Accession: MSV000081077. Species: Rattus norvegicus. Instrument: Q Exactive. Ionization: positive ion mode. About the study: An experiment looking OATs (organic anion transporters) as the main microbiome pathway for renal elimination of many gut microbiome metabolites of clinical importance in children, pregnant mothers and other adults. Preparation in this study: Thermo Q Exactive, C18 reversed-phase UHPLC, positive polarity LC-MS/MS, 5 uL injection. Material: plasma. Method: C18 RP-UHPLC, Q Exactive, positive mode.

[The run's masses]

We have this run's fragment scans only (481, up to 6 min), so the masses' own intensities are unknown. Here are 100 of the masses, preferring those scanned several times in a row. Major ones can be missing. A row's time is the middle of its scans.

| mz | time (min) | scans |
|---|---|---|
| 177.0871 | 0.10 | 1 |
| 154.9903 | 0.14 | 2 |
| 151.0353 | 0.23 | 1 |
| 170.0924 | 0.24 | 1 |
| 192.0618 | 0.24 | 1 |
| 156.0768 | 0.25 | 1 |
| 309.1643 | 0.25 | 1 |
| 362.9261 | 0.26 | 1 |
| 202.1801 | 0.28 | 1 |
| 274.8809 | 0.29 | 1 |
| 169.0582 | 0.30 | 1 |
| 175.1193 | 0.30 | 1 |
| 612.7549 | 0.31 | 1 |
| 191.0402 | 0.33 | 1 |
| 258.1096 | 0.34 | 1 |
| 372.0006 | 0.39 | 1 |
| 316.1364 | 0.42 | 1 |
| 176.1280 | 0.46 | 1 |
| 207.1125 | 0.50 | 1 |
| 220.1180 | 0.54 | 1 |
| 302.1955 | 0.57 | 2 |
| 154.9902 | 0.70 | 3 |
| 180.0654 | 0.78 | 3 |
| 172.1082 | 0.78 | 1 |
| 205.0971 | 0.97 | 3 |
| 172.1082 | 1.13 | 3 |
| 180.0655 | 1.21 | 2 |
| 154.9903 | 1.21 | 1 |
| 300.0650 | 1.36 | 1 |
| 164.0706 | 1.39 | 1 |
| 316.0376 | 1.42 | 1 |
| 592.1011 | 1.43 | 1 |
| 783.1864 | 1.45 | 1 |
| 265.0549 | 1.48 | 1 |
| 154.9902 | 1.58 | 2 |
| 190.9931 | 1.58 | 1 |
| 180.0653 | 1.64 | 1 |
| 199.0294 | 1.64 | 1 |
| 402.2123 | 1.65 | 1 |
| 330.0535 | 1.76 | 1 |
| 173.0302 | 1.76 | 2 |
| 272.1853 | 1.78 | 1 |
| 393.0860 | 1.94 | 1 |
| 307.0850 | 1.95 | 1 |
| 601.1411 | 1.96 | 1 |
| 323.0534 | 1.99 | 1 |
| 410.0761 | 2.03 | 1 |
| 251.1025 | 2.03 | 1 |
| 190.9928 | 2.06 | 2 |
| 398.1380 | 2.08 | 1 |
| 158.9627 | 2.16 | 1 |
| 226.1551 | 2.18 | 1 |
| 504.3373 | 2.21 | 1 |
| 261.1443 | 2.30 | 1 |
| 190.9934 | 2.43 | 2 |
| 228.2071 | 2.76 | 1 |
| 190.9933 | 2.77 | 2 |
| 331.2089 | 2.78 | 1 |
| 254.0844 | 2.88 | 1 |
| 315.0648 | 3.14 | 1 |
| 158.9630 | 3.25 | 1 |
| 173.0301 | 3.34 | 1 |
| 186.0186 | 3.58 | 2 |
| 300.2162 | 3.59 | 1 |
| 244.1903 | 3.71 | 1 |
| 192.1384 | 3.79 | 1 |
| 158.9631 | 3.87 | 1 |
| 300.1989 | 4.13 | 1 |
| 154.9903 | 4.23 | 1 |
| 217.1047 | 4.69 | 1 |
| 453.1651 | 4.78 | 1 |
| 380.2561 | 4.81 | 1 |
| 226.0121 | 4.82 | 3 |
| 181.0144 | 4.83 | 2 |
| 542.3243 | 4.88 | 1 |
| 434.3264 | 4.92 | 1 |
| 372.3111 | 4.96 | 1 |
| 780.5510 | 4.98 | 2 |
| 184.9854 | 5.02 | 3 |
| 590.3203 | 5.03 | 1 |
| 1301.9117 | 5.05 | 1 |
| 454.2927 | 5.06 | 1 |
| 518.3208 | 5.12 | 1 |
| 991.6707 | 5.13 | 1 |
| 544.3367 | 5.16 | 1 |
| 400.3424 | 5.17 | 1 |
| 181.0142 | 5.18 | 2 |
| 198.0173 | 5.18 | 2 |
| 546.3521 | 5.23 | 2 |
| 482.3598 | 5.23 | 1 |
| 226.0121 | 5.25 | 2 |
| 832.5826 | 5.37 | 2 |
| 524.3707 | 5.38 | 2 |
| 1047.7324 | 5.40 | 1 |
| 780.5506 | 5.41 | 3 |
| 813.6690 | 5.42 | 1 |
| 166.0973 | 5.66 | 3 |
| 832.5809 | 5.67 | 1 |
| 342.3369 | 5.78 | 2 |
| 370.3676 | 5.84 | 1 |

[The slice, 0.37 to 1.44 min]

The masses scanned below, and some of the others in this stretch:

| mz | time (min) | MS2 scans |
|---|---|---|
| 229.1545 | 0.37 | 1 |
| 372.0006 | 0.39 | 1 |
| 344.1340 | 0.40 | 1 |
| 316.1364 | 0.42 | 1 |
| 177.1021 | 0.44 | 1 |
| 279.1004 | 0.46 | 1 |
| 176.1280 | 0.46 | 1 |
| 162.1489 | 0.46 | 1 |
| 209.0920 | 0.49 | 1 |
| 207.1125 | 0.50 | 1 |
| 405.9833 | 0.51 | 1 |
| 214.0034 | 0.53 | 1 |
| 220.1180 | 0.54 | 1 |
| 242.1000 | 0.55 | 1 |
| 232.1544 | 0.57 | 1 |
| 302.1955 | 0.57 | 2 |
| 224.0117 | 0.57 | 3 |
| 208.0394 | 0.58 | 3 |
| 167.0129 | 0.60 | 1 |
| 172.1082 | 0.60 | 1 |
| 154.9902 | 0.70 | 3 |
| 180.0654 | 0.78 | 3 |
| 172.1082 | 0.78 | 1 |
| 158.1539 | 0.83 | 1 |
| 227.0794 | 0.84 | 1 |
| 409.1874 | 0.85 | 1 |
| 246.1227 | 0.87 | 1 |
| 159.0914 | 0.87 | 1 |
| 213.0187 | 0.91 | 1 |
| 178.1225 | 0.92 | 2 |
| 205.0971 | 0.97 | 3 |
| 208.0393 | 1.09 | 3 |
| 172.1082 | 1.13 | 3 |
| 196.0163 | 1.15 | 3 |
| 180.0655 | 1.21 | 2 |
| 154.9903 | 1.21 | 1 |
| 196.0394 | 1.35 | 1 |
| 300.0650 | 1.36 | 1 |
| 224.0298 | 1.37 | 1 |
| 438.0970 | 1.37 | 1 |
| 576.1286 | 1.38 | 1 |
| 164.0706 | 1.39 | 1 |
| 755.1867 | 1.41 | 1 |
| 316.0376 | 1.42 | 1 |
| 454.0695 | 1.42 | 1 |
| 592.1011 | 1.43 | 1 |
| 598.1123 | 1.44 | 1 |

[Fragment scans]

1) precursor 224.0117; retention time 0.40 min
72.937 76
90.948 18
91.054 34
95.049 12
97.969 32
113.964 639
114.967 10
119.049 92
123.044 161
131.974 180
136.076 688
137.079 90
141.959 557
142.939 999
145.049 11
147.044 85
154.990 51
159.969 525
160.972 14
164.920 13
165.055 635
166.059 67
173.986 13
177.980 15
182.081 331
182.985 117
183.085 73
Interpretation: Likely inorganic or metal-containing ion. (p = 0.80)

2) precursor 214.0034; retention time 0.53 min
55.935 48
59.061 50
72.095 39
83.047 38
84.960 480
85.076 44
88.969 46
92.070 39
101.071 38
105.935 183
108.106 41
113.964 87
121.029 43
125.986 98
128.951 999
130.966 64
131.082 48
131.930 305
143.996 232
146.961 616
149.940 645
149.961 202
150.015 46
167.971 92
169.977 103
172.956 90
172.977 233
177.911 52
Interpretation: Likely inorganic or metal-containing ion. (p = 0.80)

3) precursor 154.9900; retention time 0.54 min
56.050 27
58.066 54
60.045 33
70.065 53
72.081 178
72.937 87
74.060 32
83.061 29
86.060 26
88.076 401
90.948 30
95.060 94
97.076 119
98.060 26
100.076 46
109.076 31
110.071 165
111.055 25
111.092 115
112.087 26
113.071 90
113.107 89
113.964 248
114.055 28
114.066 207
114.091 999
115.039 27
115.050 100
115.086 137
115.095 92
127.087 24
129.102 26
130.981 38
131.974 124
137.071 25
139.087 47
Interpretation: Probably not a sample metabolite as such: iron adduct ion, FeC4H7N2O+. A better scan would help confirm this. (p = 0.90)

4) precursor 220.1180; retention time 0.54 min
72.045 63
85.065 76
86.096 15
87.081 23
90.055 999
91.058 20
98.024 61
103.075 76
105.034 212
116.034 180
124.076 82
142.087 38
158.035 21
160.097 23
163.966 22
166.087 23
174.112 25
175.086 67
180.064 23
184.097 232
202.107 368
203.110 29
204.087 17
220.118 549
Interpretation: Putatively pantothenic acid (C9H17NO5, [M+H]+): CC(C)(CO)C(O)C(=O)NCCC(=O)O. Belongs to Organic oxygen compounds / Organooxygen compounds.
Peak assignments: m/z 72.045 C3H6NO+; m/z 85.065 C5H9O+; m/z 87.081 C5H11O+; m/z 90.055 C3H8NO2+; m/z 98.024 C4H4NO2+; m/z 103.075 C5H11O2+; m/z 116.034 C4H6NO3+; m/z 124.076 C7H10NO+; m/z 142.087 C7H12NO2+ (C2H6O3 lost); m/z 160.097 C7H14NO3+ (C2H4O2 lost); m/z 166.087 C9H12NO2+ (3 H2O lost); m/z 174.112 C8H16NO3+ (CH2O2 lost); m/z 184.097 C9H14NO3+ (2 H2O lost); m/z 202.107 C9H16NO4+ (H2O lost); m/z 220.118 precursor

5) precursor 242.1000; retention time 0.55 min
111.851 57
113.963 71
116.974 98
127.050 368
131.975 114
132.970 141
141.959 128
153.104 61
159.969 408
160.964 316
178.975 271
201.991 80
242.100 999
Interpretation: Elutes with scan 4, and the two masses fit one molecule, C9H17NO5, as [M+H]+ there and [M+Na]+ here. The ion is then C9H17NNaO5+.

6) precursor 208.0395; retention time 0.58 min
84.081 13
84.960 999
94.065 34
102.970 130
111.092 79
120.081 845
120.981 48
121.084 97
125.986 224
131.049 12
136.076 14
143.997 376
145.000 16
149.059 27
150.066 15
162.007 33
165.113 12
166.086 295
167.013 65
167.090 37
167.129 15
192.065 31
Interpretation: Probably not a sample metabolite as such: calcium adduct ion, CaC7H10N3O2+. A better scan would help confirm this. (p = 0.79)

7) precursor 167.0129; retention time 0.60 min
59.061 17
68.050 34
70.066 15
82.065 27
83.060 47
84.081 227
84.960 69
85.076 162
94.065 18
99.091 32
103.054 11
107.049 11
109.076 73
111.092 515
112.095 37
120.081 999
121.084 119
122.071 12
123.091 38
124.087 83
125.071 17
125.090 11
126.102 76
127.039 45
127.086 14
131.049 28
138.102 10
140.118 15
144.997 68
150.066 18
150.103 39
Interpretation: Not annotated.

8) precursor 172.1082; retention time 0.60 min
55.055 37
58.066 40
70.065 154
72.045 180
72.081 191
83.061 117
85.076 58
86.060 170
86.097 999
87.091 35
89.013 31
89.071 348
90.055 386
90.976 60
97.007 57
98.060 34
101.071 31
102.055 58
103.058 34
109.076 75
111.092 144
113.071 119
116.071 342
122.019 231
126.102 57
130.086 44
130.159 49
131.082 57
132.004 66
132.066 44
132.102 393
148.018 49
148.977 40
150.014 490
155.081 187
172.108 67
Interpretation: Best ion formula, uncertain: C7H14N3O2+. (p = 0.73).
Peak assignments: m/z 70.065 C4H8N+; m/z 72.045 C3H6NO+; m/z 72.081 C4H10N+; m/z 83.061 C4H7N2+ (C3H7NO2 lost); m/z 85.076 C4H9N2+ (C3H5NO2 lost); m/z 86.060 C4H8NO+ (C3H6N2O lost); m/z 86.097 C5H12N+ (C2H2N2O2 lost); m/z 89.071 C3H9N2O+ (C4H5NO lost); m/z 90.055 C3H8NO2+ (C4H6N2 lost); m/z 102.055 C4H8NO2+ (C3H6N2 lost); m/z 109.076 C6H9N2+ (CH5NO2 lost); m/z 111.092 C6H11N2+ (CH3NO2 lost); m/z 113.071 C5H9N2O+ (C2H5NO lost); m/z 116.071 C5H10NO2+ (C2H4N2 lost); m/z 126.102 C6H12N3+ (CH2O2 lost); m/z 130.086 C6H12NO2+ (CH2N2 lost); m/z 131.082 C5H11N2O2+ (C2H3N lost); m/z 132.102 C6H14NO2+ (CN2 lost); m/z 155.081 C7H11N2O2+ (NH3 lost); m/z 172.108 precursor

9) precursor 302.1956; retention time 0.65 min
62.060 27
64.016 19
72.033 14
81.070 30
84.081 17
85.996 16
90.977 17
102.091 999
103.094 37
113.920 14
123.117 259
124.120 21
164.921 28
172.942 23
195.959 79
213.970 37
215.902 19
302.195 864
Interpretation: [M+H]+ of C15H27NO5; best candidate, uncertain: CC1(C)CC(OC(=O)CCC(=O)O)CC(C)(C)N1CCO. (p = 0.64).
Peak assignments: m/z 102.091 C5H12NO+; m/z 123.117 C9H15+; m/z 302.195 precursor
Possible structures for C15H27NO5 [M+H]+ (probability): CC1(C)CC(OC(=O)CCC(=O)O)CC(C)(C)N1CCO, p=0.64; CC1(C)CC(O)CC(C)(C)N1CCOC(=O)CCC(=O)O, p=0.05; CCON1C(C)(C)CC(OC(=O)CCC(=O)O)CC1(C)C, p=0.04; CC(O)N1C(C)(C)CC(OC(=O)CCC(=O)O)CC1(C)C, p=0.03; none of these, p=0.24

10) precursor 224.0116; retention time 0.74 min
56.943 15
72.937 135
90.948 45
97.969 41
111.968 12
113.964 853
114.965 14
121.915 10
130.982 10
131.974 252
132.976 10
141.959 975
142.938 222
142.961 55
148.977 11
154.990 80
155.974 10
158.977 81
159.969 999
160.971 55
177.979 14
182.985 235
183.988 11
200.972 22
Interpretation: Likely inorganic or metal-containing ion. (p = 0.80)

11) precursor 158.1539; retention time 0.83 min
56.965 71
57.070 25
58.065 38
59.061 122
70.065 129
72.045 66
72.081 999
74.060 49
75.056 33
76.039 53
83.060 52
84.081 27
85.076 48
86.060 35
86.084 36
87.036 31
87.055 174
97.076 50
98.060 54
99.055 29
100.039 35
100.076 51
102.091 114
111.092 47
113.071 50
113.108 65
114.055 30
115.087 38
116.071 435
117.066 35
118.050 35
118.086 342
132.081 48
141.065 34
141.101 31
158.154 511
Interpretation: C9H20NO+; most likely C9H19NO as [M+H]+. No structure assigned. (p = 0.77).
Peak assignments: m/z 70.065 C4H8N+ (C5H12O lost); m/z 72.045 C3H6NO+ (C6H14 lost); m/z 72.081 C4H10N+ (C5H10O lost); m/z 74.060 C3H8NO+ (C6H12 lost); m/z 100.076 C5H10NO+ (C4H10 lost); m/z 102.091 C5H12NO+ (C4H8 lost); m/z 158.154 precursor

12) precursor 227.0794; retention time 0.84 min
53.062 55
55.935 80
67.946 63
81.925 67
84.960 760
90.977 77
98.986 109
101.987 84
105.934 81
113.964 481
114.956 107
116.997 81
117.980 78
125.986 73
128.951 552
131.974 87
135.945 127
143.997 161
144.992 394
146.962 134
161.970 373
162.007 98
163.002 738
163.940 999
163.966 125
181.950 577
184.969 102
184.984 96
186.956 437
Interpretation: The ion is C11H12N2NaO2+. Another ion of the same compound would help confirm this. Much of the strong signal is not assigned to this ion.

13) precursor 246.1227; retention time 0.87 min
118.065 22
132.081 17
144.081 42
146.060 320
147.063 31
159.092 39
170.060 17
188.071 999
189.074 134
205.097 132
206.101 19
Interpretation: C13H16N3O2+; most likely C13H15N3O2 as [M+H]+. No structure assigned. (p = 0.87). Likely class: Carboxylic acids and derivatives.
Peak assignments: m/z 144.081 C10H10N+; m/z 146.060 C9H8NO+; m/z 188.071 C11H10NO2+ (C2H6N2 lost); m/z 205.097 C11H13N2O2+ (C2H3N lost)
Possible structures for C13H15N3O2 [M+H]+ (probability): C=C(N)NC(Cc1c[nH]c2ccccc12)C(=O)O (in silico), p=0.14; none of these, p=0.86

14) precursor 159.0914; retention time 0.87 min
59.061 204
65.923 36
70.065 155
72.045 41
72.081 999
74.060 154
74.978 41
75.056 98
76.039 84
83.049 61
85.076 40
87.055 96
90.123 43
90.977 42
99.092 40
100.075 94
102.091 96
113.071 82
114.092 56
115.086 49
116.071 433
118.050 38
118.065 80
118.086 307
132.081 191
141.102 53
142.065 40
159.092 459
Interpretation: Best ion formula, uncertain: C10H11N2+.

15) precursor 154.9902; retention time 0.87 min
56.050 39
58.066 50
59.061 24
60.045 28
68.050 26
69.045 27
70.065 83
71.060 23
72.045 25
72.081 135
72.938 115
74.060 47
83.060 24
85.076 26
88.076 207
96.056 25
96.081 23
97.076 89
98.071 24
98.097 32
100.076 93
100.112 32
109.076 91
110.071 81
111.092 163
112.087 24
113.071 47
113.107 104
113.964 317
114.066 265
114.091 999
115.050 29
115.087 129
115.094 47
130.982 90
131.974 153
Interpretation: Probably not a sample metabolite as such: iron adduct ion, FeC4H7N2O+. A better scan would help confirm this. (p = 0.90)

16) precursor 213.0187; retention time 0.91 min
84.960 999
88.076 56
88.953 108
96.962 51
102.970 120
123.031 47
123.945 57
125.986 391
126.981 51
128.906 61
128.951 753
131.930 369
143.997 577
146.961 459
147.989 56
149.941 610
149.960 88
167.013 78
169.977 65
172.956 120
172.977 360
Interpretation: Likely inorganic or metal-containing ion. (p = 0.80)

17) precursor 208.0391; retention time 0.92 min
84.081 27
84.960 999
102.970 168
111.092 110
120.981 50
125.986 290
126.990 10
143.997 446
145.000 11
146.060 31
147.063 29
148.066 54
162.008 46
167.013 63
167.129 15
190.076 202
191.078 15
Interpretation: Probably not a sample metabolite as such: calcium adduct ion, CaC7H10N3O2+. (p = 0.60)

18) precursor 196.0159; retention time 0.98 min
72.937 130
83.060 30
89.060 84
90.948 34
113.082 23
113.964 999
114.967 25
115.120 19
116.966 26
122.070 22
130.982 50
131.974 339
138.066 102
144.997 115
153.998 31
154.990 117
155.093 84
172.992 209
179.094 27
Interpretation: Probably not a sample metabolite as such: iron adduct ion, FeC6H10N3O+. (p = 0.50)

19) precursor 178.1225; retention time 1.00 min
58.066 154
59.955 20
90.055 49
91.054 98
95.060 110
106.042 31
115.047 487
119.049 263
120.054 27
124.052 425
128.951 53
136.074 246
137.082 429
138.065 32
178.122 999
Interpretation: The ion is C11H16NO+. A better scan would help confirm this.

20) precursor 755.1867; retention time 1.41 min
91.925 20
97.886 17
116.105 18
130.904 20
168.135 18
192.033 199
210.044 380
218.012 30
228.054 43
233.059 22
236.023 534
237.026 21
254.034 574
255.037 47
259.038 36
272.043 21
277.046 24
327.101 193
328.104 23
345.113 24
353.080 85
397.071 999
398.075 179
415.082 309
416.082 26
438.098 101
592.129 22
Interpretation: Ranked ion formulas (unconfirmed): C23H40N4O22P+ 0.08.

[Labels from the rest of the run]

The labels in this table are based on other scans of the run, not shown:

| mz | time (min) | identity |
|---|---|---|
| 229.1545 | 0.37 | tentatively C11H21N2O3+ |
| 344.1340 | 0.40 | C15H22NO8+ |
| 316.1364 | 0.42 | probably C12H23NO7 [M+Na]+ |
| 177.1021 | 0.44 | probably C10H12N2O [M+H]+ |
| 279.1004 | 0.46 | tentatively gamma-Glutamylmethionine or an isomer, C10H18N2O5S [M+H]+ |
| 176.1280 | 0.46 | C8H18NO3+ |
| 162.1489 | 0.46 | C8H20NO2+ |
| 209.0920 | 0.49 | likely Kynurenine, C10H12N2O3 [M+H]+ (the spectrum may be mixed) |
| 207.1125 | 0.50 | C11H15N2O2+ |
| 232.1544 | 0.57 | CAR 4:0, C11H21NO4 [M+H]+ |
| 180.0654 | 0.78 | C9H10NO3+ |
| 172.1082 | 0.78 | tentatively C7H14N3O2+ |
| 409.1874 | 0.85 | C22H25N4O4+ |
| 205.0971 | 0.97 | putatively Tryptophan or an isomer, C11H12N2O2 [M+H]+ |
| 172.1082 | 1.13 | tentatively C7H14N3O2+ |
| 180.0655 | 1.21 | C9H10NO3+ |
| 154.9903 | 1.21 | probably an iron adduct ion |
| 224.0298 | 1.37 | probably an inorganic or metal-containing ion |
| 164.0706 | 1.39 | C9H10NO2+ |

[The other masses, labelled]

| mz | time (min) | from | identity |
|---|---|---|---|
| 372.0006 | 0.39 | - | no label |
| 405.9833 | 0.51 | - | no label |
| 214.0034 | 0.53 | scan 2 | probably an inorganic or metal-containing ion |
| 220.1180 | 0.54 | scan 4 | putatively pantothenic acid, C9H17NO5 [M+H]+ |
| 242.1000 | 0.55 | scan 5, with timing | probably [M+Na]+ of the molecule that gives 220.1180 (putatively pantothenic acid) |
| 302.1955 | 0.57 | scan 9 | tentatively CC1(C)CC(OC(=O)CCC(=O)O)CC(C)(C)N1CCO, C15H27NO5 [M+H]+, usually a lab contaminant |
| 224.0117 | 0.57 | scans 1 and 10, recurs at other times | probably an inorganic or metal-containing ion (perhaps background, or a peak's tail) |
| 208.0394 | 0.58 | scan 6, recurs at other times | probably a calcium adduct ion (perhaps background, or a peak's tail) |
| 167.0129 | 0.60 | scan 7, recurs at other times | no label (perhaps background, or a peak's tail) |
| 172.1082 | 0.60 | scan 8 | tentatively C7H14N3O2+ |
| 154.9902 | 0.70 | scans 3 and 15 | probably an iron adduct ion |
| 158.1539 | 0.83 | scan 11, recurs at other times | probably C9H19NO [M+H]+ (perhaps background, or a peak's tail) |
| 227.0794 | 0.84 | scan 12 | probably C11H12N2NaO2+ (the spectrum may be mixed) |
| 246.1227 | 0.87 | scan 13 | probably C13H15N3O2 [M+H]+ |
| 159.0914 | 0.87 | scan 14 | tentatively C10H11N2+ |
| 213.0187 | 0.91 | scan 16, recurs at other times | probably an inorganic or metal-containing ion (perhaps background, or a peak's tail) |
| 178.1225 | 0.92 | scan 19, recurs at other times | probably C11H16NO+ (perhaps background, or a peak's tail) |
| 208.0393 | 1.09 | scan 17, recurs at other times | probably a calcium adduct ion (perhaps background, or a peak's tail) |
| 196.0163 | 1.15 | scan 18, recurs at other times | probably an iron adduct ion (perhaps background, or a peak's tail) |
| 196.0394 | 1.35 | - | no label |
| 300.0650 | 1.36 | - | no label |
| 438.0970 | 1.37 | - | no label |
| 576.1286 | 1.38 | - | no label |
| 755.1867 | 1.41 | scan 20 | no label |
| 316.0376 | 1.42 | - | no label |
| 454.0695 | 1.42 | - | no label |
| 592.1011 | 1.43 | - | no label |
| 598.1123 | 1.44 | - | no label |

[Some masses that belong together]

- At 0.54 min, 2 masses probably come from one molecule, putatively pantothenic acid (C9H17NO5): 220.1180 [M+H]+ and 242.1000 [M+Na]+.